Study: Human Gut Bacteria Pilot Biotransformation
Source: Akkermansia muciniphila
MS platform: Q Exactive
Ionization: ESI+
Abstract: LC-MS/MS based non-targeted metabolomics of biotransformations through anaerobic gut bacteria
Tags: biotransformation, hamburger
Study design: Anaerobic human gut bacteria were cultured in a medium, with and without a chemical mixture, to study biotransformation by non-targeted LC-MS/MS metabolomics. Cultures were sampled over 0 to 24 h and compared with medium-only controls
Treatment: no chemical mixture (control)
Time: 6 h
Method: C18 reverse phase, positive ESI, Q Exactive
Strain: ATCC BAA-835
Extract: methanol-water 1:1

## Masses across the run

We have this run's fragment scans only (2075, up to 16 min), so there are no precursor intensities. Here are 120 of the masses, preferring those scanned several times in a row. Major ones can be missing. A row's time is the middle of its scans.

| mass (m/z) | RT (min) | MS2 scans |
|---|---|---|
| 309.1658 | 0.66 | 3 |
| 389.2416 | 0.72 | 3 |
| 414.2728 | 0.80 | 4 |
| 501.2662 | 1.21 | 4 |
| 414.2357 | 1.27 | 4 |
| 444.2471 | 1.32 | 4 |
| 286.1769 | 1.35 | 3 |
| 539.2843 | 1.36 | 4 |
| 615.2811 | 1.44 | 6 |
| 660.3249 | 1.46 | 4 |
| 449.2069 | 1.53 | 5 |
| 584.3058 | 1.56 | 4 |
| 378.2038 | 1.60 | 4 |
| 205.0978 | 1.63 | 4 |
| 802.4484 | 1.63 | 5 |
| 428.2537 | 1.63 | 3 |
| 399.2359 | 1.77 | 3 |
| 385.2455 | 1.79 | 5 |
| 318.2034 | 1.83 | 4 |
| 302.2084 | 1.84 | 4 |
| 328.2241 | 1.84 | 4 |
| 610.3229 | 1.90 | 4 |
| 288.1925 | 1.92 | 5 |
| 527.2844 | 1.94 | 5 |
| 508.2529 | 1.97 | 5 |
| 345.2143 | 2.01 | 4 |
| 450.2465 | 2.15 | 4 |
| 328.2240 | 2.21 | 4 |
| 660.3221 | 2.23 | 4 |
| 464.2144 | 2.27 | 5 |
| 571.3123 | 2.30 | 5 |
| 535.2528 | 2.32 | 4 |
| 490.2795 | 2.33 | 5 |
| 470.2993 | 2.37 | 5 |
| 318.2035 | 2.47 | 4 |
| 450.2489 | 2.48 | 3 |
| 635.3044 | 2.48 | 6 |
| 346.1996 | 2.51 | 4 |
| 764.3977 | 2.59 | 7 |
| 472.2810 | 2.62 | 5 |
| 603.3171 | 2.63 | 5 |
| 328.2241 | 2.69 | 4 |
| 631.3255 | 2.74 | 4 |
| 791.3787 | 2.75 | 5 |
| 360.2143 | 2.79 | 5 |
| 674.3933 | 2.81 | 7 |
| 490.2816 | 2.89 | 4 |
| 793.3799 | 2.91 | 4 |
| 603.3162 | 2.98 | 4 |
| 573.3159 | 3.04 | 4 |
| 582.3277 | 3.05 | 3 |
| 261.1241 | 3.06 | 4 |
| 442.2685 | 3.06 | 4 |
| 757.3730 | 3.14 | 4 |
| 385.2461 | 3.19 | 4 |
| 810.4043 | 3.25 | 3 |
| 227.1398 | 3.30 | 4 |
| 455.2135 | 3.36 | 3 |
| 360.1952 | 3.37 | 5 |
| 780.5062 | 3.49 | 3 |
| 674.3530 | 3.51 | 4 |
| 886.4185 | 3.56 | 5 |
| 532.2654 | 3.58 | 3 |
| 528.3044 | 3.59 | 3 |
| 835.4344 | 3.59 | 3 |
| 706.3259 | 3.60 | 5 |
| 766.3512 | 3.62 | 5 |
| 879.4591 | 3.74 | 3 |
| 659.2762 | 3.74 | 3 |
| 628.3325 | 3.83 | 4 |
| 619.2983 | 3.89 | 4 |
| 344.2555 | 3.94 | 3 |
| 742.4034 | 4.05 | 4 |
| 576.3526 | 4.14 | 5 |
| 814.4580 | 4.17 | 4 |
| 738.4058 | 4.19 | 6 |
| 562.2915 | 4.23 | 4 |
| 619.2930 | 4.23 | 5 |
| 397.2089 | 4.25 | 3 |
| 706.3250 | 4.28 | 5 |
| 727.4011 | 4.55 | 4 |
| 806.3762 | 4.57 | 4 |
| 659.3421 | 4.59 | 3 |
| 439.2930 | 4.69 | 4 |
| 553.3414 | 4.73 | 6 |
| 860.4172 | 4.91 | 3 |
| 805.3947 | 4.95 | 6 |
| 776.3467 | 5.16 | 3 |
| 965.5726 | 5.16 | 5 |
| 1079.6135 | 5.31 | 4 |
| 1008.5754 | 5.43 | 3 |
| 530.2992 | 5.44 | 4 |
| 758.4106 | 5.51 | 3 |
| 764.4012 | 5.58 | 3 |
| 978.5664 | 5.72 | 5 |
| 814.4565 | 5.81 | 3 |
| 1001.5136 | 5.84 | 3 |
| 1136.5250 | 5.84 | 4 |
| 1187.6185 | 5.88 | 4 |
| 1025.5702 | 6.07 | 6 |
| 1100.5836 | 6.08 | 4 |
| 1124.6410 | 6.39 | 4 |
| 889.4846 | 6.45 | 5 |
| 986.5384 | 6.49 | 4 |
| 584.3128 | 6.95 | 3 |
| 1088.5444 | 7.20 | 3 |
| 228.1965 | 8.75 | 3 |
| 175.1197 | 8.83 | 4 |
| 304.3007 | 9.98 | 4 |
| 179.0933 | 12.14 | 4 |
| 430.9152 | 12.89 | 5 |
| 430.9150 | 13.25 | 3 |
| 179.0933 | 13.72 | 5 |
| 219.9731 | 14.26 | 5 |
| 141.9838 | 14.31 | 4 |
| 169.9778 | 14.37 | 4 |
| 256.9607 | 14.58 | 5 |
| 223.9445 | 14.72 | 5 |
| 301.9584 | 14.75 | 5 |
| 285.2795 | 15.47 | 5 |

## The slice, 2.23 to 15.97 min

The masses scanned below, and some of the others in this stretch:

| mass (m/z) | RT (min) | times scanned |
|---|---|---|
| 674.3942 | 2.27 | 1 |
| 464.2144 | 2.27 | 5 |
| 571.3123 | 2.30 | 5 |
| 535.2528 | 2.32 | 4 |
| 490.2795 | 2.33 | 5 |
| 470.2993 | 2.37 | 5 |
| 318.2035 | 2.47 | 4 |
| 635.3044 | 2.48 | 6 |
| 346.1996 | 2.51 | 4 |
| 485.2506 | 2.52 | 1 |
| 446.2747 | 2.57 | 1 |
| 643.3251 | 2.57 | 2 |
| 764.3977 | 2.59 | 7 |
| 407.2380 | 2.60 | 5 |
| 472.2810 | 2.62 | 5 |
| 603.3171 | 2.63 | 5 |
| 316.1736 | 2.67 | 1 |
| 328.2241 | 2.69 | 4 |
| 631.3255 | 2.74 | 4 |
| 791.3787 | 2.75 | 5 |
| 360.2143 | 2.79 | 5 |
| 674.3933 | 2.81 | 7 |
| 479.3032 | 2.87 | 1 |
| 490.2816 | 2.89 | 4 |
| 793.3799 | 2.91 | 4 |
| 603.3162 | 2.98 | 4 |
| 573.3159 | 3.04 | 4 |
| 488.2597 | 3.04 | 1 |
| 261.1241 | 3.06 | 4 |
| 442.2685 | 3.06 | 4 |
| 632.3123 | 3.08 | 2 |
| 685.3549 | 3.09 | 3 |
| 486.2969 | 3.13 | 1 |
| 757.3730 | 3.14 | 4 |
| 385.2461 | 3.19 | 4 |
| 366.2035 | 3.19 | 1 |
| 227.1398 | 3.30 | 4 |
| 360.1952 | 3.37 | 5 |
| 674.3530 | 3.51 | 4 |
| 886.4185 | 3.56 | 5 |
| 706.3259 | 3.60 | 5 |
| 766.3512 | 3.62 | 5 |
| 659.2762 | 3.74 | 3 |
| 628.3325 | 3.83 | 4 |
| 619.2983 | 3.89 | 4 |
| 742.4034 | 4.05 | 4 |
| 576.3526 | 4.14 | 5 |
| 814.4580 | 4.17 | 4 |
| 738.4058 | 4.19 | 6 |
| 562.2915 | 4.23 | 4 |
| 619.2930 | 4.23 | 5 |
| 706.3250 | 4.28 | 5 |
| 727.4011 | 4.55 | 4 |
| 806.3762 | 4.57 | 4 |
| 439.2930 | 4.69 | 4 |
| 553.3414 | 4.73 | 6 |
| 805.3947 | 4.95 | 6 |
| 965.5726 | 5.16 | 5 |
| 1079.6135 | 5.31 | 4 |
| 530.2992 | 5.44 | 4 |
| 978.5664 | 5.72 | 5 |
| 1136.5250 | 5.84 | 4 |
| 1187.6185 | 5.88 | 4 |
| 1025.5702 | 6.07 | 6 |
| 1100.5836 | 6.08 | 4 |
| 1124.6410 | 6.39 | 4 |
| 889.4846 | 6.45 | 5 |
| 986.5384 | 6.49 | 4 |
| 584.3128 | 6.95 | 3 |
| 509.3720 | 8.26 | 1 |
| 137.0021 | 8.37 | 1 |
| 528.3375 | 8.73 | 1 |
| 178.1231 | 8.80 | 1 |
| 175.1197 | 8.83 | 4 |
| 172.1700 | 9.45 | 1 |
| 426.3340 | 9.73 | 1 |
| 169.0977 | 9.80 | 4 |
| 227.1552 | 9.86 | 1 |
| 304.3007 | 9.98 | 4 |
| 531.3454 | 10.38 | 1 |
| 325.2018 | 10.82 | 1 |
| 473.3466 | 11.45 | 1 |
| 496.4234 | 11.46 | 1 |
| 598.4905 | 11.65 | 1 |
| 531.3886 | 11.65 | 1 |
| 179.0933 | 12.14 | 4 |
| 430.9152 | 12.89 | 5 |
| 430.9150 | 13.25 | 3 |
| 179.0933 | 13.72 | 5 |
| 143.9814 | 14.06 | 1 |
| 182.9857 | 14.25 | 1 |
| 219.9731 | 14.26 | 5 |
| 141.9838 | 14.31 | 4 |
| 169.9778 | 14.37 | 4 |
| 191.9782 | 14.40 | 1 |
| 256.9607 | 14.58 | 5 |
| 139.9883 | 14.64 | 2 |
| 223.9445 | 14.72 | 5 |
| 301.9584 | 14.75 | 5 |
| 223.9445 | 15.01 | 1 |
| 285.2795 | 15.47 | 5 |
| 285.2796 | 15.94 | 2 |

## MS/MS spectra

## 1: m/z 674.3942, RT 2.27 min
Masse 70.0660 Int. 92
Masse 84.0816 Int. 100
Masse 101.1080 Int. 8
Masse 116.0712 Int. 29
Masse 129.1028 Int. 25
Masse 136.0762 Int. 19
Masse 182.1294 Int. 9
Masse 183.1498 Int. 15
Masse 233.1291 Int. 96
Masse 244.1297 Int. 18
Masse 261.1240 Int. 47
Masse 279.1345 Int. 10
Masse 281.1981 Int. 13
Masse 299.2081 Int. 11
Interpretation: Low-mass fragments fit 136.0762 C8H10NO+, 129.1028 C6H13N2O+, 116.0712 C5H10NO2+, 101.1080 C5H13N2+, 84.0816 C5H10N+, 70.0660 C4H8N+. Often a marker: 136.0762 (tyrosine immonium), 84.0816 (lysine or pipecolate immonium), 70.0660 (proline immonium); isomers are possible. No formula scored well. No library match.

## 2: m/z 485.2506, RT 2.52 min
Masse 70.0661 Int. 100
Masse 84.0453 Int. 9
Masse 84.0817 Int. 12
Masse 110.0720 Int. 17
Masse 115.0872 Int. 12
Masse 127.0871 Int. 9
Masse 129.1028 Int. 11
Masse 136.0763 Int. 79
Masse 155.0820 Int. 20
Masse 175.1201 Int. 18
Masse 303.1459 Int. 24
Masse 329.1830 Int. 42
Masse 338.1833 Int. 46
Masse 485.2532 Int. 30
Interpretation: Tentative composition C24H33N6O5+. Confidence 0.68.
Annotated peaks: 485.2532 = C24H33N6O5+ (precursor); 338.1833 = C15H24N5O4+; 329.1830 = C14H25N4O5+; 303.1459 = C15H19N4O3+; 175.1201 = C6H15N4O2+; 155.0820 = C7H11N2O2+; 136.0763 = C8H10NO+; 129.1028 = C6H13N2O+; 127.0871 = C6H11N2O+; 115.0872 = C5H11N2O+; 110.0720 = C5H8N3+; 84.0817 = C5H10N+; 84.0453 = C4H6NO+; 70.0661 = C4H8N+
Possible structures for C24H32N6O5 [M+H]+ (probability): Tyr-Arg-Phe, NC(N)=NCCCC(NC(=O)C(N)Cc1ccc(O)cc1)C(=O)NC(Cc1ccccc1)C(=O)O, p=41%; something else, p=59%

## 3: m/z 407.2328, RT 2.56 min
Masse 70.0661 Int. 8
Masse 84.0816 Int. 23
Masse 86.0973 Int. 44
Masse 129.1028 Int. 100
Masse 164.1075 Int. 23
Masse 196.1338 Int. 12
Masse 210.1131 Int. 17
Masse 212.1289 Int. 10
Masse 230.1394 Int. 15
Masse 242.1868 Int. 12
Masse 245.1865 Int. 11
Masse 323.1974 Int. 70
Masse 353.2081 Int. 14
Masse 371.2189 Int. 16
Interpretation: Low-mass fragments fit 164.1075 C10H14NO+, 129.1028 C6H13N2O+, 86.0973 C5H12N+, 84.0816 C5H10N+, 70.0661 C4H8N+. Often a marker: 86.0973 (leucine or isoleucine immonium), 84.0816 (lysine or pipecolate immonium); isomers are possible. No formula scored well. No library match.

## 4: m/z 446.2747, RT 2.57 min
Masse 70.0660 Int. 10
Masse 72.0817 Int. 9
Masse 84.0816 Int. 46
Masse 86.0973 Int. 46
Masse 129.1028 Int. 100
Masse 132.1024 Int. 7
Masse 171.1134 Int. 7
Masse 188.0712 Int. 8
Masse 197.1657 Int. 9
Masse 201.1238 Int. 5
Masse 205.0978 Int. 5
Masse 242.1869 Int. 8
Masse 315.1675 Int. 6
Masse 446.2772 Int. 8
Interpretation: Low-mass fragments fit 171.1134 C8H15N2O2+, 132.1024 C6H14NO2+, 129.1028 C6H13N2O+, 86.0973 C5H12N+, 84.0816 C5H10N+, 70.0660 C4H8N+. Often a marker: 86.0973 (leucine or isoleucine immonium), 84.0816 (lysine or pipecolate immonium); isomers are possible. No formula scored well. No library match.

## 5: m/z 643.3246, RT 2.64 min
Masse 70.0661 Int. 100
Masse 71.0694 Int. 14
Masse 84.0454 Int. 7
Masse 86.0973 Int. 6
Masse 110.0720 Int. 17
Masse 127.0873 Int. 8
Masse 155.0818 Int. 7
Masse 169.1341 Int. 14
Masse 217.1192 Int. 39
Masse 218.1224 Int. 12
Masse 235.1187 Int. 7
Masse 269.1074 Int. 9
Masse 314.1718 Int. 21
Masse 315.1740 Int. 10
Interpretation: Low-mass fragments fit 169.1341 C9H17N2O+, 155.0818 C7H11N2O2+, 127.0873 C6H11N2O+, 110.0720 C5H8N3+, 86.0973 C5H12N+, 84.0454 C4H6NO+. Often a marker: 110.0720 (histidine immonium); isomers are possible. No formula scored well. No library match.

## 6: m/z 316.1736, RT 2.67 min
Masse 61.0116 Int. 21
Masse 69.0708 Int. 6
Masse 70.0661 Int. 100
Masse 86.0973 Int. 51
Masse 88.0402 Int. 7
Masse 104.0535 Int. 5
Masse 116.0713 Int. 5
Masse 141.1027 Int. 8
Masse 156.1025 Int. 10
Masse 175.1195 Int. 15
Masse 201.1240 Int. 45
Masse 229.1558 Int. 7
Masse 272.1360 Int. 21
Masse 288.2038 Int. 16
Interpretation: Low-mass fragments fit 141.1027 C7H13N2O+, 116.0713 C5H10NO2+, 88.0402 C3H6NO2+, 86.0973 C5H12N+, 70.0661 C4H8N+, 69.0708 C5H9+. Often a marker: 86.0973 (leucine or isoleucine immonium), 70.0661 (proline immonium); isomers are possible. No formula scored well. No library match.

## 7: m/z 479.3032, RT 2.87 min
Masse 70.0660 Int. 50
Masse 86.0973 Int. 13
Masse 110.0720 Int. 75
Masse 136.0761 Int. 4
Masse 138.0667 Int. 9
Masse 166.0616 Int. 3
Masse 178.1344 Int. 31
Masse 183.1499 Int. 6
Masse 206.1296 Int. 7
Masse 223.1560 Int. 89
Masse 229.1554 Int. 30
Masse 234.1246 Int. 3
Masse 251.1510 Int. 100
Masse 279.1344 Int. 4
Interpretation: Low-mass fragments fit 138.0667 C6H8N3O+, 110.0720 C5H8N3+, 86.0973 C5H12N+, 70.0660 C4H8N+. Often a marker: 110.0720 (histidine immonium), 70.0660 (proline immonium); isomers are possible. Formula candidates: C28H39N4O3+, score 0.23. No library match.

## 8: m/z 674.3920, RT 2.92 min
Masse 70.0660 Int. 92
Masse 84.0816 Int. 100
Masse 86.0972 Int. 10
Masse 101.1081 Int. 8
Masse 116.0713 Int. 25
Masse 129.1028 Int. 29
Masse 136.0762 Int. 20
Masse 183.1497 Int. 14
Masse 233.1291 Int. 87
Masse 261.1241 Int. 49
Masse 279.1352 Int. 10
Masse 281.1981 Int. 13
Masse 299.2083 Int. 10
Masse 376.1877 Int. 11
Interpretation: Tentative composition C33H52N7O8+. A better scan would help confirm this. Confidence 0.51.
Annotated peaks: 376.1877 = C19H26N3O5+; 299.2083 = C14H27N4O3+; 279.1352 = C14H19N2O4+; 261.1241 = C14H17N2O3+; 233.1291 = C13H17N2O2+; 183.1497 = C10H19N2O+; 136.0762 = C8H10NO+; 129.1028 = C6H13N2O+; 116.0713 = C5H10NO2+; 101.1081 = C5H13N2+; 86.0972 = C5H12N+; 84.0816 = C5H10N+; 70.0660 = C4H8N+

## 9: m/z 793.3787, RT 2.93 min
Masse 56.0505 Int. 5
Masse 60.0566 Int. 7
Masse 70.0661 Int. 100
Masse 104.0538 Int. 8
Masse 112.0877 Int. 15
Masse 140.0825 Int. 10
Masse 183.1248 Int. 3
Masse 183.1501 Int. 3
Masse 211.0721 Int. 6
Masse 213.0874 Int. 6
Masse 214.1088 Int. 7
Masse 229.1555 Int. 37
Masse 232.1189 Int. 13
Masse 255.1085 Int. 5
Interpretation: Tentative composition C32H57N8O13S+. Confidence 0.84.
Annotated peaks: 255.1085 = C9H19O8+; 232.1189 = C10H18NO5+; 229.1555 = C11H21N2O3+; 213.0874 = C9H13N2O4+; 140.0825 = C6H10N3O+; 112.0877 = C5H10N3+; 104.0538 = C4H10NS+; 70.0661 = C4H8N+; 56.0505 = C3H6N+

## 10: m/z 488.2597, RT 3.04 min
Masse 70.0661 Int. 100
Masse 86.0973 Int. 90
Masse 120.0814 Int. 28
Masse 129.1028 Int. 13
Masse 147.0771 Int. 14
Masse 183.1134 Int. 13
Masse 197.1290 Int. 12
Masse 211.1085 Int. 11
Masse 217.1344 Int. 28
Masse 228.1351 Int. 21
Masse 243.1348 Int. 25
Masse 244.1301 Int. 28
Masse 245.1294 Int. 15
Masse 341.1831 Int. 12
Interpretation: Low-mass fragments fit 147.0771 C5H11N2O3+, 129.1028 C6H13N2O+, 120.0814 C8H10N+, 86.0973 C5H12N+. Often a marker: 120.0814 (phenylalanine immonium), 86.0973 (leucine or isoleucine immonium); isomers are possible. No formula scored well. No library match.

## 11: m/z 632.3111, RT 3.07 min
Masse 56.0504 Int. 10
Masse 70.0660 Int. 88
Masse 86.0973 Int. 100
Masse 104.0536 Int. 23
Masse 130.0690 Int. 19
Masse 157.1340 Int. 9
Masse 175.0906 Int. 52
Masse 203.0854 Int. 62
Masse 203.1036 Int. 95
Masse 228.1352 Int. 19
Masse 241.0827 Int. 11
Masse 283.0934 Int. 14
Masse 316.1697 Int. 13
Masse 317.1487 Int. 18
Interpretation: C26H46N7O9S+; most likely C26H45N7O9S as [M+H]+. No structure assigned. A better scan would help confirm this. Confidence 0.78.
Annotated peaks: 283.0934 = C12H15N2O6+; 241.0827 = C10H13N2O5+; 228.1352 = C10H18N3O3+; 203.1036 = C8H15N2O4+; 175.0906 = C7H15N2OS+; 157.1340 = C8H17N2O+; 130.0690 = C6H12NS+; 104.0536 = C4H10NS+; 86.0973 = C5H12N+; 70.0660 = C4H8N+; 56.0504 = C3H6N+

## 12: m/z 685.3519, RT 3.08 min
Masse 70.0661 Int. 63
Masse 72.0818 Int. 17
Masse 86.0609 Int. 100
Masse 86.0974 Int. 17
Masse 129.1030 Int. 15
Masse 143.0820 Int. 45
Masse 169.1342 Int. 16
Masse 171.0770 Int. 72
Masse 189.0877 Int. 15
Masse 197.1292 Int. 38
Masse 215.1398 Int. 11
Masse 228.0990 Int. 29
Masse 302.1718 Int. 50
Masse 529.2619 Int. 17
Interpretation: Low-mass fragments fit 171.0770 C7H11N2O3+, 169.1342 C9H17N2O+, 143.0820 C6H11N2O2+, 129.1030 C6H13N2O+, 86.0974 C5H12N+, 86.0609 C4H8NO+. Often a marker: 86.0974 (leucine or isoleucine immonium); isomers are possible. No formula scored well. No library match.

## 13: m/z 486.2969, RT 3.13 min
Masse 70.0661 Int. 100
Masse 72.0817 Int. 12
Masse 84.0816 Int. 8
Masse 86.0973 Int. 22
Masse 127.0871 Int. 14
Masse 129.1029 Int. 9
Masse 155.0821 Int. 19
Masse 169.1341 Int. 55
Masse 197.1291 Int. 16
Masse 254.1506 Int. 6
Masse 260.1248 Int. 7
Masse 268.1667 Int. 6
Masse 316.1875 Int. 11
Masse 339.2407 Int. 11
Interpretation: Tentative composition C23H46NNaO6P+. This spectrum alone may not be enough to confirm it. Confidence 0.61.
Annotated peaks: 86.0973 = C5H12N+; 84.0816 = C5H10N+; 72.0817 = C4H10N+; 70.0661 = C4H8N+

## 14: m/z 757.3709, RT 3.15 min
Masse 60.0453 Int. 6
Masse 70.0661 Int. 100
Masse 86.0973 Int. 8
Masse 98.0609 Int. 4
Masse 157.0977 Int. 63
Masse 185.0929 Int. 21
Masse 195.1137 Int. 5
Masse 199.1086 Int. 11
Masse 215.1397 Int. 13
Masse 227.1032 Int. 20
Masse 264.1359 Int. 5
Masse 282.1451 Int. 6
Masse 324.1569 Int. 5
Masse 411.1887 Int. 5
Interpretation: C32H53N8O13+; most likely C32H52N8O13 as [M+H]+. No structure assigned. Confidence 0.76.
Annotated peaks: 282.1451 = C13H20N3O4+; 264.1359 = C13H18N3O3+; 227.1032 = C10H15N2O4+; 215.1397 = C10H19N2O3+; 199.1086 = C9H15N2O3+; 195.1137 = C10H15N2O2+; 185.0929 = C8H13N2O3+; 157.0977 = C7H13N2O2+; 86.0973 = C5H12N+; 70.0661 = C4H8N+; 60.0453 = C2H6NO+

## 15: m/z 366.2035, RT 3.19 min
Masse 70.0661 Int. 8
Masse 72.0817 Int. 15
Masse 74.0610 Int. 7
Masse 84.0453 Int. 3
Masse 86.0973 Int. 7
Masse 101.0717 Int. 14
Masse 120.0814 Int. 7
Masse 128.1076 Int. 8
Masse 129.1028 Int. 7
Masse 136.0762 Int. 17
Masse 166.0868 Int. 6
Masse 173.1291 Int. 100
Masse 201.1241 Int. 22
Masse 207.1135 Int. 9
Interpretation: Tentatively Thr-Val-Phe, CC(C)C(NC(=O)C(N)C(C)O)C(=O)NC(Cc1ccccc1)C(=O)O or a related isomer (C18H27N3O5, [M+H]+). Confidence 0.60. Likely class: Polypeptides.
Annotated peaks: 207.1135 = C11H15N2O2+; 201.1241 = C9H17N2O3+; 173.1291 = C8H17N2O2+; 166.0868 = C9H12NO2+; 136.0762 = C8H10NO+; 129.1028 = C6H13N2O+; 128.1076 = C7H14NO+; 120.0814 = C8H10N+; 101.0717 = C4H9N2O+; 86.0973 = C5H12N+; 74.0610 = C3H8NO+; 72.0817 = C4H10N+; 70.0661 = C4H8N+

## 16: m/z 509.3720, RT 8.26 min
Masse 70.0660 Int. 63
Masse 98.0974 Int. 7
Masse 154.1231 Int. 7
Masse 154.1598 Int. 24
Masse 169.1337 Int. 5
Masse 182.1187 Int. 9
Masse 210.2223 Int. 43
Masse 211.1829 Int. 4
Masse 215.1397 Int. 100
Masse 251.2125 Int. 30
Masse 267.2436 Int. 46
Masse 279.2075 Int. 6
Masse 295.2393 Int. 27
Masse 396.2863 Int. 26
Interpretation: Low-mass fragments fit 154.1598 C10H20N+, 154.1231 C9H16NO+, 98.0974 C6H12N+, 70.0660 C4H8N+. Often a marker: 70.0660 (proline immonium); isomers are possible. Formula candidates: C27H49N4O5+, score 0.12. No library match.

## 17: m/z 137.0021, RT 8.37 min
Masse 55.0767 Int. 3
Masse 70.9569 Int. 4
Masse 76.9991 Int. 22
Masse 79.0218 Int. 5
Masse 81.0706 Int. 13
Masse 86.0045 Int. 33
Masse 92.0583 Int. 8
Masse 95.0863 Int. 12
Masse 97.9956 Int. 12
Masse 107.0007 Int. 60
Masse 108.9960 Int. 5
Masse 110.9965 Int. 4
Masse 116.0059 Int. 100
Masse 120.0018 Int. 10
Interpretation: No formula scored well. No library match.

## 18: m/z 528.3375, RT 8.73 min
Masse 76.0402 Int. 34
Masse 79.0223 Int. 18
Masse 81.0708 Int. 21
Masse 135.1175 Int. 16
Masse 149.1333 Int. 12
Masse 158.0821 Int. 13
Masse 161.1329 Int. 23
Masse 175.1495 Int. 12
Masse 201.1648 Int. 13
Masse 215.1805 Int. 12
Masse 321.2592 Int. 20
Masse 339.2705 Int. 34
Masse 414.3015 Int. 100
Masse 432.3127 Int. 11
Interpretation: Low-mass fragments fit 161.1329 C12H17+, 158.0821 C7H12NO3+, 149.1333 C11H17+, 135.1175 C10H15+, 81.0708 C6H9+, 76.0402 C2H6NO2+. No formula scored well. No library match.

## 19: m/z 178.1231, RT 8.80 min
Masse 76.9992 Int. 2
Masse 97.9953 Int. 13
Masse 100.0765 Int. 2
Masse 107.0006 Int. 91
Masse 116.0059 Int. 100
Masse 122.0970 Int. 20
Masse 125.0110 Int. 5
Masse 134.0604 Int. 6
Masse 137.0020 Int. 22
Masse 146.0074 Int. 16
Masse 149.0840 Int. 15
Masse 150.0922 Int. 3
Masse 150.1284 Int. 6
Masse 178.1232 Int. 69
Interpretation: The ion is C11H16NO+. Some main peaks are unassigned, so the spectrum may be mixed.

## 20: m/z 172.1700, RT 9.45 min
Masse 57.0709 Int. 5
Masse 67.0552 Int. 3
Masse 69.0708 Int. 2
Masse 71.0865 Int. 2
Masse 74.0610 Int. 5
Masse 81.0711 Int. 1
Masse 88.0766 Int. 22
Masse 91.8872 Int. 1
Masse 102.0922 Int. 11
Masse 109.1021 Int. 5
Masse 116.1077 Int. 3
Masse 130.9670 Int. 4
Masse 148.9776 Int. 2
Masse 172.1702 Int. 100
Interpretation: [M+H]+ of C10H21NO, probably Decanamide, CCCCCCCCCC(N)=O. Confidence 0.71. Likely class: Fatty Acyls.
Annotated peaks: 172.1702 = C10H22NO+ (precursor); 116.1077 = C6H14NO+ (piece *CCCCCC(N)=O); 109.1021 = C8H13+; 102.0922 = C5H12NO+ (piece *CCCCC(N)=O); 88.0766 = C4H10NO+ (piece *CCCC(N)=O); 81.0711 = C6H9+; 74.0610 = C3H8NO+ (C7H14 lost); 71.0865 = C5H11+ (piece *CCCCC); 69.0708 = C5H9+; 67.0552 = C5H7+; 57.0709 = C4H9+ (piece *CCCC)
Possible structures for C10H21NO [M+H]+ (probability): Decanamide, CCCCCCCCCC(N)=O, p=71%; something else, p=29%

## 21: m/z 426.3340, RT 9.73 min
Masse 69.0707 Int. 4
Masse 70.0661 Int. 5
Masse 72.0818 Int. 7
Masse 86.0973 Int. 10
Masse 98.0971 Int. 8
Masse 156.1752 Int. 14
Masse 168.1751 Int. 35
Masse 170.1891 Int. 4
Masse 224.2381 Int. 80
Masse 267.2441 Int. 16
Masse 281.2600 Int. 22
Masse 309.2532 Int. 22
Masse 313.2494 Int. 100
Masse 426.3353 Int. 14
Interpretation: Tentative composition C23H44N3O4+. Confidence 0.73.
Annotated peaks: 426.3353 = C23H44N3O4+ (precursor); 313.2494 = C17H33N2O3+; 281.2600 = C17H33N2O+; 267.2441 = C16H31N2O+; 224.2381 = C15H30N+; 168.1751 = C11H22N+; 156.1752 = C10H22N+; 98.0971 = C6H12N+; 86.0973 = C5H12N+; 72.0818 = C4H10N+; 70.0661 = C4H8N+; 69.0707 = C5H9+

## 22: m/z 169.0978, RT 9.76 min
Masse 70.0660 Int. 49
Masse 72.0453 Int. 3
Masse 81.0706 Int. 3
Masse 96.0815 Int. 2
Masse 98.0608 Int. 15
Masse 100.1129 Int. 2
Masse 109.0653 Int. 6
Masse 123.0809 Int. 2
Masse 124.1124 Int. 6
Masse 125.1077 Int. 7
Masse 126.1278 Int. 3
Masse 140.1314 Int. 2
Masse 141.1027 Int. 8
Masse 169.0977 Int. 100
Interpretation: [M+H]+ of C8H12N2O2; best candidate, uncertain: Cyclo(-Ala-Pro), CC1N=C(O)C2CCCN2C1=O. Confidence 0.59. Likely class: Carboxylic acids and derivatives.
Annotated peaks: 169.0977 = C8H13N2O2+ (precursor); 141.1027 = C7H13N2O+ (CO lost); 125.1077 = C7H13N2+ (CO2 lost); 109.0653 = C7H9O+ (CH4N2O lost); 98.0608 = C5H8NO+ (C3H5NO lost); 96.0815 = C6H10N+ (C2H3NO2 lost); 81.0706 = C6H9+ (C2H4N2O2 lost); 72.0453 = C3H6NO+ (C5H7NO lost); 70.0660 = C4H8N+ (C4H5NO2 lost)
Possible structures for C8H12N2O2 [M+H]+ (probability): Cyclo(-Ala-Pro), CC1N=C(O)C2CCCN2C1=O, p=59%; something else, p=41%

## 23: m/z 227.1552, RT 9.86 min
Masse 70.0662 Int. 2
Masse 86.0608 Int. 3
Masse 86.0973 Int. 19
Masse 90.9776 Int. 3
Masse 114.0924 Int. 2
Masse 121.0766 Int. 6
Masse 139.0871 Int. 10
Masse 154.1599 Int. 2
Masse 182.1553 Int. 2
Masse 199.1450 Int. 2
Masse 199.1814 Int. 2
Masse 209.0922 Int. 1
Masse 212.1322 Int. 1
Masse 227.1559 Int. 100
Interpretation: Tentative composition C15H19N2+. This spectrum alone may not be enough to confirm it. Confidence 0.80.
Annotated peaks: 227.1559 = C15H19N2+ (precursor); 121.0766 = C7H9N2+; 86.0973 = C5H12N+; 70.0662 = C4H8N+

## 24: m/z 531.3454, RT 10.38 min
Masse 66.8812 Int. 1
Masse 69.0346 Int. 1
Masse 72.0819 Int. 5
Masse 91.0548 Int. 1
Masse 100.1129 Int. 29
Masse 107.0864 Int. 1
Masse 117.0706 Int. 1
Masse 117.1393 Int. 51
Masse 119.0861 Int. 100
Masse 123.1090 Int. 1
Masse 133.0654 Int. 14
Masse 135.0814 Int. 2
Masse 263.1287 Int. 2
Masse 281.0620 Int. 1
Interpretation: Low-mass fragments fit 119.0861 C9H11+, 117.1393 C6H17N2+, 100.1129 C6H14N+. Formula candidates: C30H47N2O6+, score 0.30. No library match.

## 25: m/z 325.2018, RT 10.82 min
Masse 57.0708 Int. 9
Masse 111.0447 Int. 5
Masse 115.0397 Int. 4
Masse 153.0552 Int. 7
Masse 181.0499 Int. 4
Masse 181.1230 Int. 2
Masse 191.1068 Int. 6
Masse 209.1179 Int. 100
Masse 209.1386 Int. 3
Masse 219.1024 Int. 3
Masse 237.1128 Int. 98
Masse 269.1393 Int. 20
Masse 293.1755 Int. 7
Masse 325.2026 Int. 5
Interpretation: C18H29O5+; most likely C18H28O5 as [M+H]+. No structure assigned. Confidence 0.84.
Annotated peaks: 325.2026 = C18H29O5+ (precursor); 293.1755 = C17H25O4+ (CH4O lost); 269.1393 = C14H21O5+ (C4H8 lost); 237.1128 = C13H17O4+ (C5H12O lost); 209.1179 = C12H17O3+; 191.1068 = C12H15O2+; 181.0499 = C9H9O4+; 153.0552 = C8H9O3+; 111.0447 = C6H7O2+; 57.0708 = C4H9+

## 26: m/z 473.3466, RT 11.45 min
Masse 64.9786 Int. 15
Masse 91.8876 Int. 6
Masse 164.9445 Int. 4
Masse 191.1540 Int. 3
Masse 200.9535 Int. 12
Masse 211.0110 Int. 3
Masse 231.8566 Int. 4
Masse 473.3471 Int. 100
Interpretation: Tentative composition C24H50NaO7+. This ion alone may not settle the call.

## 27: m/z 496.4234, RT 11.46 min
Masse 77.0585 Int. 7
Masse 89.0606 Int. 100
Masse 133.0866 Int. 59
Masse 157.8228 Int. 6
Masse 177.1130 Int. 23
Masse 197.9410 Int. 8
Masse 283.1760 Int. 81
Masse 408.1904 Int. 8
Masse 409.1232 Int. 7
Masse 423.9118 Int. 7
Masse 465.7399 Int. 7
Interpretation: C26H58NO7+; most likely C26H54O7 as [M+NH4]+. No structure assigned. Confidence 0.90. Likely class: Organooxygen compounds.
Annotated peaks: 283.1760 = C12H27O7+

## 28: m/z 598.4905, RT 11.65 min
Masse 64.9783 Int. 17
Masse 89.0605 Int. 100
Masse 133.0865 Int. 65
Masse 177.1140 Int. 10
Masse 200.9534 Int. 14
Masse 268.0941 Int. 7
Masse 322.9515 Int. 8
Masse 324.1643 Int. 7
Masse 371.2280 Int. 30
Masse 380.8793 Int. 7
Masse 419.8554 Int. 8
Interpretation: C31H68NO9+; most likely C31H64O9 as [M+NH4]+. No structure assigned. Confidence 0.90.
Annotated peaks: 371.2280 = C16H35O9+
Possible structures for C31H64O9 [M+NH4]+ (probability): CCCCCCCCCCCCCCCOCCOCCOCCOCCOCCOCCOCCOCCO, p=26%; CCCCCCCCCCCCCC(C)OCCOCCOCCOCCOCCOCCOCCOCCO (in silico), p=5%; CC(C)CCCC(C)CCCC(C)CCOCCOCCOCCOCCOCCOCCOCCOCCO, p=4%; something else, p=65%

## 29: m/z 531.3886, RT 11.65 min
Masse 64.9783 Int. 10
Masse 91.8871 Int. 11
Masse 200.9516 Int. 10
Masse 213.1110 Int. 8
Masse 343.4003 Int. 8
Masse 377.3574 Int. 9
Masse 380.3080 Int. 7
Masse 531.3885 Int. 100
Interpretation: The ion is C27H56NaO8+. This ion alone may not settle the call.

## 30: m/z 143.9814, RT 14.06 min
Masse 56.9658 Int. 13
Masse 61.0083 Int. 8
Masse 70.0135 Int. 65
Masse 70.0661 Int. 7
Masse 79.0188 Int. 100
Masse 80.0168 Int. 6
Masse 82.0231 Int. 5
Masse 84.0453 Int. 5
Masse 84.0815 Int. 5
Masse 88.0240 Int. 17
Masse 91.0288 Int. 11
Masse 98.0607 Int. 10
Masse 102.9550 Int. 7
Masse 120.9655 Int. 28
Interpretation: No formula scored well. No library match.

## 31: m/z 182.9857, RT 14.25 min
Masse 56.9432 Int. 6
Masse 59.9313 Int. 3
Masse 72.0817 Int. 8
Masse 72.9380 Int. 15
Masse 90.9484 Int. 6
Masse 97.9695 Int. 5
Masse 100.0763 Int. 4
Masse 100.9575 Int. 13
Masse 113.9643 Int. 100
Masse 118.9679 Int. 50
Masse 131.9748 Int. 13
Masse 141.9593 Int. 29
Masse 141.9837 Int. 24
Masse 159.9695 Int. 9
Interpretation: Likely iron adduct ion: FeC5H7N2O2+. Confidence 0.93.

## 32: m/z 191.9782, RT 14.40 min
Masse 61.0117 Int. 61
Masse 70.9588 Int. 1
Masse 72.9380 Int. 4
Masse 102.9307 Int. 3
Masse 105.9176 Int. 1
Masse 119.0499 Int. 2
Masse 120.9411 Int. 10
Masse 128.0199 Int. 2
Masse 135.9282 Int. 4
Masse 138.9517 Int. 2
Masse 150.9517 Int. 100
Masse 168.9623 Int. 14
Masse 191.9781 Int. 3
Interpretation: Likely inorganic or metal-containing ion. Confidence 0.80.

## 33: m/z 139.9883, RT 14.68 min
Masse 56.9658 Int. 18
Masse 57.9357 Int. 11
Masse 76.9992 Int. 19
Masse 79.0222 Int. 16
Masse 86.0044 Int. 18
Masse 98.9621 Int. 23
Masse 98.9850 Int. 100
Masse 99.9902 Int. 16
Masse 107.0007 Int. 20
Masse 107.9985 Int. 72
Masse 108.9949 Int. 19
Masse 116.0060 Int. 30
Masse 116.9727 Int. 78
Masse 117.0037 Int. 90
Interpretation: Likely inorganic or metal-containing ion. A better scan would help confirm this. Confidence 0.78.

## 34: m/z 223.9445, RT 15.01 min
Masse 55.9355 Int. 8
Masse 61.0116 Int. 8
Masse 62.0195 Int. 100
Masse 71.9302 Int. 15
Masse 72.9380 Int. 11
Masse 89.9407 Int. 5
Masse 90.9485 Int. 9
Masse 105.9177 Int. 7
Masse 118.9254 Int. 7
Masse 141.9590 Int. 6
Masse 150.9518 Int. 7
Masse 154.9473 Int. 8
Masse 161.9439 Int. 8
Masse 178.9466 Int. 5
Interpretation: Likely inorganic or metal-containing ion. Confidence 0.80.

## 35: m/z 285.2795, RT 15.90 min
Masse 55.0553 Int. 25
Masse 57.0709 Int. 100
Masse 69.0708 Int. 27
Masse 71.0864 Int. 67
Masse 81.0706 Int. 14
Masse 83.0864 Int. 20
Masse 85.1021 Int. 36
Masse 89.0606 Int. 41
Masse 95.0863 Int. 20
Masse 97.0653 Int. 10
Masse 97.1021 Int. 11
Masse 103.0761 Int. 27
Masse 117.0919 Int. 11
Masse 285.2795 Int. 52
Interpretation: Likely stearic acid, CCCCCCCCCCCCCCCCCC(=O)O or a close isomer (C18H36O2, [M+H]+). Confidence 0.83. Likely class: Fatty Acyls.
Annotated peaks: 285.2795 = C18H37O2+ (precursor); 117.0919 = C6H13O2+; 103.0761 = C5H11O2+; 97.1021 = C7H13+; 97.0653 = C6H9O+; 95.0863 = C7H11+; 85.1021 = C6H13+; 83.0864 = C6H11+; 81.0706 = C6H9+; 71.0864 = C5H11+; 69.0708 = C5H9+; 57.0709 = C4H9+; 55.0553 = C4H7+
Possible structures for C18H36O2 [M+H]+ (probability): stearic acid, CCCCCCCCCCCCCCCCCC(=O)O, p=40%; ethyl hexadecanoate, CCCCCCCCCCCCCCCC(=O)OCC, p=6%; something else, p=54%

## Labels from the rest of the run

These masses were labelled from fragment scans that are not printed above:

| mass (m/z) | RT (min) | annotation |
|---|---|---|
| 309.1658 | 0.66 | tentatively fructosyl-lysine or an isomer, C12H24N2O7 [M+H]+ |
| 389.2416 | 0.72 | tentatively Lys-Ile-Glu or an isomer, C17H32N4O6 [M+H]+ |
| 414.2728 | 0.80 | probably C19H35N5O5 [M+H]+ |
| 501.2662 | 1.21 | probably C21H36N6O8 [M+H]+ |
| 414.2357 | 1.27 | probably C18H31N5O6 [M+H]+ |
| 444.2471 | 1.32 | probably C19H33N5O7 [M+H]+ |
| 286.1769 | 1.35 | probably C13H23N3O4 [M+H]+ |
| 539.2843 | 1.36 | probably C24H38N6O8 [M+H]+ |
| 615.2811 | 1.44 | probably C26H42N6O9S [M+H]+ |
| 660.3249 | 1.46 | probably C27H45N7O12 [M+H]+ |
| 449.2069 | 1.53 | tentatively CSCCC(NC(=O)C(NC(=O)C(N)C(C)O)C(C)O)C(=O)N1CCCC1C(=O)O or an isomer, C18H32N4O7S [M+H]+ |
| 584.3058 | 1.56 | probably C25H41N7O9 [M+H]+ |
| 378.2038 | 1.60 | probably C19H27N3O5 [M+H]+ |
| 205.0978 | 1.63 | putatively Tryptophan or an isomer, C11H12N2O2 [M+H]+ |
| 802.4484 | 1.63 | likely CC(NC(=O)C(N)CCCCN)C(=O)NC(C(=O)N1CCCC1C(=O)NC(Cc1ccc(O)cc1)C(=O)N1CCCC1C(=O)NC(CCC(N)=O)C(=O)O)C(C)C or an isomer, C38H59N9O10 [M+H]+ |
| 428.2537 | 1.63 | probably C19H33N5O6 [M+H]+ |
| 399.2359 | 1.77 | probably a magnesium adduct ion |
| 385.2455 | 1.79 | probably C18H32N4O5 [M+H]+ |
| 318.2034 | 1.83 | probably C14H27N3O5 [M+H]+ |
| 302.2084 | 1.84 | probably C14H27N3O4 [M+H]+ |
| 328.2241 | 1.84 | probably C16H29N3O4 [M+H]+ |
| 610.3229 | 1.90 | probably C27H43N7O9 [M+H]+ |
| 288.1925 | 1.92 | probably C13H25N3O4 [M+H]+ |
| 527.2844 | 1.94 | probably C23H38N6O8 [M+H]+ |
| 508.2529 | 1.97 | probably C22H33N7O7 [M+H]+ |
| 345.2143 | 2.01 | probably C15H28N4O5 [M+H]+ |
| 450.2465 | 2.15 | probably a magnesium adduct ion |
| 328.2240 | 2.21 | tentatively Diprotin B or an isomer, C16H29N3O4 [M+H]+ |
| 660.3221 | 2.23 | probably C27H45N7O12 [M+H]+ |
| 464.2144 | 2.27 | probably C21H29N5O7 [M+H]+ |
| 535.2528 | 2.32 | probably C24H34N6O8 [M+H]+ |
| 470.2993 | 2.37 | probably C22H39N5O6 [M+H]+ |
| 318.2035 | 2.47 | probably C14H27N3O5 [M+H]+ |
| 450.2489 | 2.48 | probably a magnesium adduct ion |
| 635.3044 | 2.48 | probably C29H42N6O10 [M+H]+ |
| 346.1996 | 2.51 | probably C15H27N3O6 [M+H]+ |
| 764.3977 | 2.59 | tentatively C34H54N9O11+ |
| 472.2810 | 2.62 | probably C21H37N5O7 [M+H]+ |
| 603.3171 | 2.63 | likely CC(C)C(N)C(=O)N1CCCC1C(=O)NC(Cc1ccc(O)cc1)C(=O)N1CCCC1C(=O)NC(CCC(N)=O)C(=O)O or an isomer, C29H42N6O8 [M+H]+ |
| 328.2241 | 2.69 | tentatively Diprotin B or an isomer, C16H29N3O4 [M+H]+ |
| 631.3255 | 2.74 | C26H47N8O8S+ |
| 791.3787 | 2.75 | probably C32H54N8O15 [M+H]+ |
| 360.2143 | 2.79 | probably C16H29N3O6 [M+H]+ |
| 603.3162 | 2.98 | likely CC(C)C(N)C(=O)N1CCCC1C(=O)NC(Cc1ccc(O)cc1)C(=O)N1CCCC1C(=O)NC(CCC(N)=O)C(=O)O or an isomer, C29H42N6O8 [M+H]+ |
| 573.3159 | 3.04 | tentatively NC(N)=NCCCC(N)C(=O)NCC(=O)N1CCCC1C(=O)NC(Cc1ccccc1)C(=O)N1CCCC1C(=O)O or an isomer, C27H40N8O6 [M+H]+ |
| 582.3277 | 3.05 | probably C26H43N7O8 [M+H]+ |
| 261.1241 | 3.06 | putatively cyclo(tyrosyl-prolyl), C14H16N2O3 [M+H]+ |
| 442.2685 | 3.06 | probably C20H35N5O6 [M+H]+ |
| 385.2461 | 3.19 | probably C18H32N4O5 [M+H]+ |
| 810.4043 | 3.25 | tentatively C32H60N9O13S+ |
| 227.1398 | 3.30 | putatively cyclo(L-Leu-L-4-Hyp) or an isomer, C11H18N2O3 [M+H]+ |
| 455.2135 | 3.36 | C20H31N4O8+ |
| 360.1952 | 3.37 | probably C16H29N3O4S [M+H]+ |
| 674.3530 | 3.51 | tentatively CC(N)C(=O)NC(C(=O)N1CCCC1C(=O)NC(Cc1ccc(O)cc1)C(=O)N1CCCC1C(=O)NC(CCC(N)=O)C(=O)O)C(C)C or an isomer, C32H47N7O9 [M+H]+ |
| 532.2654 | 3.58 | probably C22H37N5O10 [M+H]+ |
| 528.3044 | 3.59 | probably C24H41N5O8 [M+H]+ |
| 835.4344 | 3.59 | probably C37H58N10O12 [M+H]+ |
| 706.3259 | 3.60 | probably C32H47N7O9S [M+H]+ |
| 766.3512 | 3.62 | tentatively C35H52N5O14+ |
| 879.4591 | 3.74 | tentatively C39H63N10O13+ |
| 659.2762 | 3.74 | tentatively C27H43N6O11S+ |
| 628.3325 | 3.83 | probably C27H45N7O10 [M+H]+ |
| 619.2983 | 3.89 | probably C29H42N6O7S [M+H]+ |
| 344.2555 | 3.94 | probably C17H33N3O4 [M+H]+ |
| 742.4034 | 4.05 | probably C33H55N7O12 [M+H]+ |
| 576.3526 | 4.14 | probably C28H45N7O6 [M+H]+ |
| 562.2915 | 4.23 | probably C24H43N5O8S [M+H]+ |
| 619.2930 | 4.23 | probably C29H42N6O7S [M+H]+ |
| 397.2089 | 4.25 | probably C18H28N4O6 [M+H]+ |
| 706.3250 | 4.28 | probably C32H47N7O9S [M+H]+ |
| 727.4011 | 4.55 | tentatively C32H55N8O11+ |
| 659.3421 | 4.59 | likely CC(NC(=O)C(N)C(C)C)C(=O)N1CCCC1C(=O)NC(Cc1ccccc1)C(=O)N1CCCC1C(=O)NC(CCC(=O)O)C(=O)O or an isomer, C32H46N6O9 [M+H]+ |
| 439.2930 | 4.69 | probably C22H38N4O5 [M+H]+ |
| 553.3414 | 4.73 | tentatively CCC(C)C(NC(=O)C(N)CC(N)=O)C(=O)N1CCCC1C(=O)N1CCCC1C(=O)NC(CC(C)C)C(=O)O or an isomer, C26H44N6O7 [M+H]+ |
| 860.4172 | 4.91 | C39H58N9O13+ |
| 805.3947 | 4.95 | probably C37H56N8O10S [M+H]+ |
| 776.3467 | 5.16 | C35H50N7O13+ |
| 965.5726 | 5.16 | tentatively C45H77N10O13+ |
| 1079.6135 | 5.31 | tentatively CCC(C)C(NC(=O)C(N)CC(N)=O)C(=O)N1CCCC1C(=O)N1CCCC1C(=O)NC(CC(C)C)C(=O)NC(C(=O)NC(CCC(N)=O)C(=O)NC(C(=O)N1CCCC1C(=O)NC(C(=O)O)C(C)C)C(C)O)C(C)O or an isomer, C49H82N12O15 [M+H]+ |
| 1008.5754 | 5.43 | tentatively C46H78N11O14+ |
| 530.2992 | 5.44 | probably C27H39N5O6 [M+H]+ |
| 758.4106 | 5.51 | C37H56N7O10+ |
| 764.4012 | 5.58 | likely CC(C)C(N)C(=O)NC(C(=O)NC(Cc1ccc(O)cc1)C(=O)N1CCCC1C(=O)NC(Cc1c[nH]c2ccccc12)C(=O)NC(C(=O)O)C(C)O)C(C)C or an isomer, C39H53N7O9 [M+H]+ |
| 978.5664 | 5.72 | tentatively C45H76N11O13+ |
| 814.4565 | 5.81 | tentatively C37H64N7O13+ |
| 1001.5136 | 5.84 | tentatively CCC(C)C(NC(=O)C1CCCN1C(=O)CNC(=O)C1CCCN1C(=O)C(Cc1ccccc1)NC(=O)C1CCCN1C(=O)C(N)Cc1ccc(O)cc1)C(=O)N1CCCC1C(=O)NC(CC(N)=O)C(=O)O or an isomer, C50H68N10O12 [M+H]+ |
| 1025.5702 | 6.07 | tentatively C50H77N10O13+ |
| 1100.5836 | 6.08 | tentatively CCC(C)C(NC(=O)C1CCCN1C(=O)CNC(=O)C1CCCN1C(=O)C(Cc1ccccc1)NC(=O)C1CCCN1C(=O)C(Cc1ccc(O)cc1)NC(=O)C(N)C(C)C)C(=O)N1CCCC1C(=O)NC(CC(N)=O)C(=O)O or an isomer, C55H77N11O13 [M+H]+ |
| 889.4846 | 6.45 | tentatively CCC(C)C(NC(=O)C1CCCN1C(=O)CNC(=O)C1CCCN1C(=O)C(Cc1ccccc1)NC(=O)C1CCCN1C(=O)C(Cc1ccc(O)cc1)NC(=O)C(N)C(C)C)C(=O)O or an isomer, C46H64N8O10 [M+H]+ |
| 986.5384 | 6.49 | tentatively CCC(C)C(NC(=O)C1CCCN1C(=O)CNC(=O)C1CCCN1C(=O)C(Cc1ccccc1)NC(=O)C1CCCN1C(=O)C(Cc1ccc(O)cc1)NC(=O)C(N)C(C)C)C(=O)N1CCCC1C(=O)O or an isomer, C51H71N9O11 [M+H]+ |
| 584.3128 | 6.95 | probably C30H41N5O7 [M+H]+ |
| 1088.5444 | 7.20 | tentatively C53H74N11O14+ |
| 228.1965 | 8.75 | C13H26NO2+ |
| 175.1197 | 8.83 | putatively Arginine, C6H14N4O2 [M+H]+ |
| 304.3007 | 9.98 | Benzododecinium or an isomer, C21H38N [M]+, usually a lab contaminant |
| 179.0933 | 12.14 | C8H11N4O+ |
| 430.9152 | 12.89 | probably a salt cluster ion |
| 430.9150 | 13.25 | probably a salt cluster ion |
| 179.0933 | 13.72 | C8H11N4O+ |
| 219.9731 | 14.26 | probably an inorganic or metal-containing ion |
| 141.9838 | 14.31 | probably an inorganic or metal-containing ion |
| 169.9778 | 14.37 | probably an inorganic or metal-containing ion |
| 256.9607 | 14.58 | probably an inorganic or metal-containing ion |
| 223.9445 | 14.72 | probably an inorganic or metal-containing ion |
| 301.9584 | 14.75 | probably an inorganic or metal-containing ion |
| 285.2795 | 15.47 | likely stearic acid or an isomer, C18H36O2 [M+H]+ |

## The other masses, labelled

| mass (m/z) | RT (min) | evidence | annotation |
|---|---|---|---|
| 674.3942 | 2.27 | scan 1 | unknown |
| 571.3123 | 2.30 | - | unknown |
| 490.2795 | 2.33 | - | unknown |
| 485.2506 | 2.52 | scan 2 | tentatively C24H33N6O5+ |
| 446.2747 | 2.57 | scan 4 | unknown |
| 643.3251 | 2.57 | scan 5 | unknown |
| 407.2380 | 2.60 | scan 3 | unknown |
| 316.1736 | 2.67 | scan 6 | unknown |
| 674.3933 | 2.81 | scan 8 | tentatively C33H52N7O8+ |
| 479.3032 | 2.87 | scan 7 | unknown |
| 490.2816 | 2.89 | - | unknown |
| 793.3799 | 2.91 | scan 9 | tentatively C32H57N8O13S+ |
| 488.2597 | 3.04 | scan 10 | unknown |
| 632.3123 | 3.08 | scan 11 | probably C26H45N7O9S [M+H]+ |
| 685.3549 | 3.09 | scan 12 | unknown |
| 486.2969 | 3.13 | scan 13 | tentatively C23H46NNaO6P+ |
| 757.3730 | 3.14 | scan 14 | probably C32H52N8O13 [M+H]+ |
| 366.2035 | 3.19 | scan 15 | tentatively Thr-Val-Phe or an isomer, C18H27N3O5 [M+H]+ |
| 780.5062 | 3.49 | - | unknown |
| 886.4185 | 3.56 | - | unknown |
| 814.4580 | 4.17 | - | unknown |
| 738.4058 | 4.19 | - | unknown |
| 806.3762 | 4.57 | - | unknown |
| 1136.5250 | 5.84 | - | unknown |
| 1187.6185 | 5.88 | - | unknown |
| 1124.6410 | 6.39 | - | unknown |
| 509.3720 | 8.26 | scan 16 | unknown |
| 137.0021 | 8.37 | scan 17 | unknown |
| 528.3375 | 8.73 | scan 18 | unknown |
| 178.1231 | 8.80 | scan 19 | probably C11H16NO+ (the spectrum may be mixed) |
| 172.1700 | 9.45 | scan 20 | likely Decanamide, C10H21NO [M+H]+ |
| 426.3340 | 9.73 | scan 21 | tentatively C23H44N3O4+ |
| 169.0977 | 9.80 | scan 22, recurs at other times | tentatively Cyclo(-Ala-Pro), C8H12N2O2 [M+H]+ (perhaps background, or a peak's tail) |
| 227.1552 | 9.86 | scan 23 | tentatively C15H19N2+ |
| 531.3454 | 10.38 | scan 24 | unknown |
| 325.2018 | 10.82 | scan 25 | probably C18H28O5 [M+H]+ |
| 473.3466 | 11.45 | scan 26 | tentatively C24H50NaO7+ |
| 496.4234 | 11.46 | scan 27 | probably C26H54O7 [M+NH4]+ |
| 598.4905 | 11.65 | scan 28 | probably C31H64O9 [M+NH4]+ |
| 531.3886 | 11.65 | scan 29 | probably C27H56NaO8+ |
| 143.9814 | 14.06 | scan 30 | unknown |
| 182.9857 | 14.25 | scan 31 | probably an iron adduct ion |
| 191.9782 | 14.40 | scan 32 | probably an inorganic or metal-containing ion |
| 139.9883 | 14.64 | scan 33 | probably an inorganic or metal-containing ion |
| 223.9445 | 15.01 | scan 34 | probably an inorganic or metal-containing ion |
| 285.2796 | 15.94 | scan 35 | likely stearic acid or an isomer, C18H36O2 [M+H]+ |